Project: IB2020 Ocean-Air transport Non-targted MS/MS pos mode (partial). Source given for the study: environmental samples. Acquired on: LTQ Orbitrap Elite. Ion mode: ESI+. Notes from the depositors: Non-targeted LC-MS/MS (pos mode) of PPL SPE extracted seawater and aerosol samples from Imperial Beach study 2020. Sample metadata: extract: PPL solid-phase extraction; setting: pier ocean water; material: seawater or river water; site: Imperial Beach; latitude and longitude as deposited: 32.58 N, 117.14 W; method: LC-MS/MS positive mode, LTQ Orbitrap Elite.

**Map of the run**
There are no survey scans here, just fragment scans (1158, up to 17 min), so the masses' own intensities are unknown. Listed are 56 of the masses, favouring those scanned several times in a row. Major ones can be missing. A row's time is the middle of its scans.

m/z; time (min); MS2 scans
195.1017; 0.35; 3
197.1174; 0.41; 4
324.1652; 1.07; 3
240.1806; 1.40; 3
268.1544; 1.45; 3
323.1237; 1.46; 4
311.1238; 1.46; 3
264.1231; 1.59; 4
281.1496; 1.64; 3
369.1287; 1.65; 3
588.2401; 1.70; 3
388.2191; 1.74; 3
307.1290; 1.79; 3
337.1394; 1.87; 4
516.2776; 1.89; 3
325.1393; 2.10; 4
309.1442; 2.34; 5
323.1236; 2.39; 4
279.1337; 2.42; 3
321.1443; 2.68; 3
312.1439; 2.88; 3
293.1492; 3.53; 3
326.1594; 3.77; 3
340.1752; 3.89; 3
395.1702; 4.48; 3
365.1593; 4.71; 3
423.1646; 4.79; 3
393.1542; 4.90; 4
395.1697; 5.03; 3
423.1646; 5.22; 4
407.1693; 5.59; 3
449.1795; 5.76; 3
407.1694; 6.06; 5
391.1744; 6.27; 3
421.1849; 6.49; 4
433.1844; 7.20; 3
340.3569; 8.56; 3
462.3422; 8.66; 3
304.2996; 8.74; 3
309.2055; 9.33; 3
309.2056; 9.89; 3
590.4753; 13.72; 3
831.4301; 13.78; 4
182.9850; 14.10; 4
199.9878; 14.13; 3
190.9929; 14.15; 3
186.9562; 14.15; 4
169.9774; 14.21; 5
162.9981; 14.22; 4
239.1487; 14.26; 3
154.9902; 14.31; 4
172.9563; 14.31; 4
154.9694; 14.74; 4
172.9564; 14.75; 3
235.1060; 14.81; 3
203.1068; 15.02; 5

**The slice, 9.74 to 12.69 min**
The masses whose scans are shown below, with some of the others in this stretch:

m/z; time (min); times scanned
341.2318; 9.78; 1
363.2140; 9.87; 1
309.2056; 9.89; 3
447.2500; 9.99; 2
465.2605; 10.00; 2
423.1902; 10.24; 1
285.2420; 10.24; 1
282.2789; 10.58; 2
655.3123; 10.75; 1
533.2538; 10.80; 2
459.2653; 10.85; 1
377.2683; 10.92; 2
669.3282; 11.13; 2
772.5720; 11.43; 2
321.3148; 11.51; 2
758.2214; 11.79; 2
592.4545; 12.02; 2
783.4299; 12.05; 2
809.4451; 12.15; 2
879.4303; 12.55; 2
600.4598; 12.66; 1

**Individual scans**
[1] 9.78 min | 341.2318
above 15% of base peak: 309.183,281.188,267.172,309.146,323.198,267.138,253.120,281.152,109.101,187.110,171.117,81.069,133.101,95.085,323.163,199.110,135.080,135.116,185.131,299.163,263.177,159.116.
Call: Tentative composition C19H33O5+.

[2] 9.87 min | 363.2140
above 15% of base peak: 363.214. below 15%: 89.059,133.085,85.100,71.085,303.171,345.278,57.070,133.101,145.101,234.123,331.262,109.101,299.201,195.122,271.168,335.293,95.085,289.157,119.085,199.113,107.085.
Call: Fragments with one fitting formula: 145.101 C11H13+, 133.101 C10H13+, 133.085 C6H13O3+, 119.085 C9H11+, 109.101 C8H13+, 107.085 C8H11+, 95.085 C7H11+, 89.059 C4H9O2+, 71.085 C5H11+, 57.070 C4H9+. Possible markers: 133.085 (polyethylene glycol unit), 89.059 (polyethylene glycol unit).

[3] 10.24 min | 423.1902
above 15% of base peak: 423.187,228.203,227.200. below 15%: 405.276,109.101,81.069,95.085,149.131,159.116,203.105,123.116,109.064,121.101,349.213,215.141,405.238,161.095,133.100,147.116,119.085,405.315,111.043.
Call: Fragments with one fitting formula: 159.116 C12H15+, 133.100 C10H13+, 123.116 C9H15+, 121.101 C9H13+, 119.085 C9H11+, 111.043 C6H7O2+, 109.101 C8H13+, 109.064 C7H9O+, 95.085 C7H11+, 81.069 C6H9+.

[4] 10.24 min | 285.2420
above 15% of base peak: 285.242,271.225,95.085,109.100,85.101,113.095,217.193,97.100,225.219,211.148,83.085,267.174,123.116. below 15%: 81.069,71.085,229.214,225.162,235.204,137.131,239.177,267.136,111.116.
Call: Tentative composition C17H33O3+. Estimated probability 0.79.
Peaks: 71.085 = C5H11+ | 81.069 = C6H9+ | 83.085 = C6H11+ | 85.101 = C6H13+ | 95.085 = C7H11+ | 97.100 = C7H13+ | 109.100 = C8H13+ | 111.116 = C8H15+ | 113.095 = C7H13O+ | 123.116 = C9H15+ | 137.131 = C10H17+ | 217.193 = C16H25+ | 225.219 = C15H29O+ (loss of C2H4O2) | 229.214 = C14H29O2+ (loss of C3H4O) | 271.225 = C16H31O3+ (loss of CH2) | 285.242 = precursor

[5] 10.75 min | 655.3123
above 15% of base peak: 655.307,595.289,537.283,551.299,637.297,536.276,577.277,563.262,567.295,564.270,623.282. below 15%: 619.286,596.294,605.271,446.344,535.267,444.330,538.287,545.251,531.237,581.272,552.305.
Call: C37H43N4O7+; most likely C37H42N4O7 as [M+H]+. No structure assigned. Estimated probability 0.89. Class: Tetrapyrroles and derivatives.
Peaks: 536.276 = C35H38NO4+ | 563.262 = C34H35N4O4+ (loss of C3H8O3) | 567.295 = C34H39N4O4+ (loss of C3H4O3) | 577.277 = C35H37N4O4+ (loss of C2H6O3) | 581.272 = C34H37N4O5+ (loss of C3H6O2) | 595.289 = C35H39N4O5+ (loss of C2H4O2) | 605.271 = C36H37N4O5+ | 623.282 = C36H39N4O6+ (loss of CH4O) | 655.307 = precursor
Structure candidates for C37H42N4O7 [M+H]+, most likely first: C=Cc1c2[nH]c(c1C)C=C1NC(=C(C(=O)C(=O)OC)c3[nH]c(c(C)c3C(=O)OC)C=c3[nH]c(c(C)c3CC)=C2)C(CCC(=O)OC)C1C 7% | C=Cc1c(C)c2cc3[nH]c(cc4nc(c(CC(=O)OC)c5nc(cc1[nH]2)C(C)=C5C(=O)OC)C(CCC(=O)OC)C4C)c(C)c3CCO 6% | other 87%

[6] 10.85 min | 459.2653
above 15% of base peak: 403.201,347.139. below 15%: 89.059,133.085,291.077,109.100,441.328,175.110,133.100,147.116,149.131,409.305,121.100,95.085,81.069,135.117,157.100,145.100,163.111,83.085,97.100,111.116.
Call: Precursor loses C4H8 to 403.201. Fragments with one fitting formula: 149.131 C11H17+, 147.116 C11H15+, 133.085 C6H13O3+, 109.100 C8H13+, 89.059 C4H9O2+. Ranked ion formulas (unconfirmed): C27H40O4P+ 0.31.

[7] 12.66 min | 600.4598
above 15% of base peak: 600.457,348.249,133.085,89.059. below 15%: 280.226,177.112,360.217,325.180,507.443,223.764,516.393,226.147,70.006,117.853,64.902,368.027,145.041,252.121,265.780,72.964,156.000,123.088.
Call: Fragments with one fitting formula: 133.085 C6H13O3+, 89.059 C4H9O2+. Possible markers: 133.085 (polyethylene glycol unit), 89.059 (polyethylene glycol unit).

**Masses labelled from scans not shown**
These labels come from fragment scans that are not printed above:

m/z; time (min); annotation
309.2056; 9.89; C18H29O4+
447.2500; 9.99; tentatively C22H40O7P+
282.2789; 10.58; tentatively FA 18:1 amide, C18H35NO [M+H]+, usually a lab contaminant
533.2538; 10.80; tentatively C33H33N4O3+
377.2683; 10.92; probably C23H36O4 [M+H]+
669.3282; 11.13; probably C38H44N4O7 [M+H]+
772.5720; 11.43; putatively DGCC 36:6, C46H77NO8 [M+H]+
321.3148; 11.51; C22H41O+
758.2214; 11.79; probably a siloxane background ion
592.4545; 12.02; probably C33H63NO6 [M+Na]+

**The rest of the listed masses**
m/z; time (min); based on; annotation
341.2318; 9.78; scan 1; tentatively C19H33O5+
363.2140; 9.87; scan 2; unknown
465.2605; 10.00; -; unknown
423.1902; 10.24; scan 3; unknown
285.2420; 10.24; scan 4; tentatively C17H33O3+
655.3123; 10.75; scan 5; probably C37H42N4O7 [M+H]+
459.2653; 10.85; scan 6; unknown
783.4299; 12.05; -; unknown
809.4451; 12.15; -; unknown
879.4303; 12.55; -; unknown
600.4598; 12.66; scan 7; unknown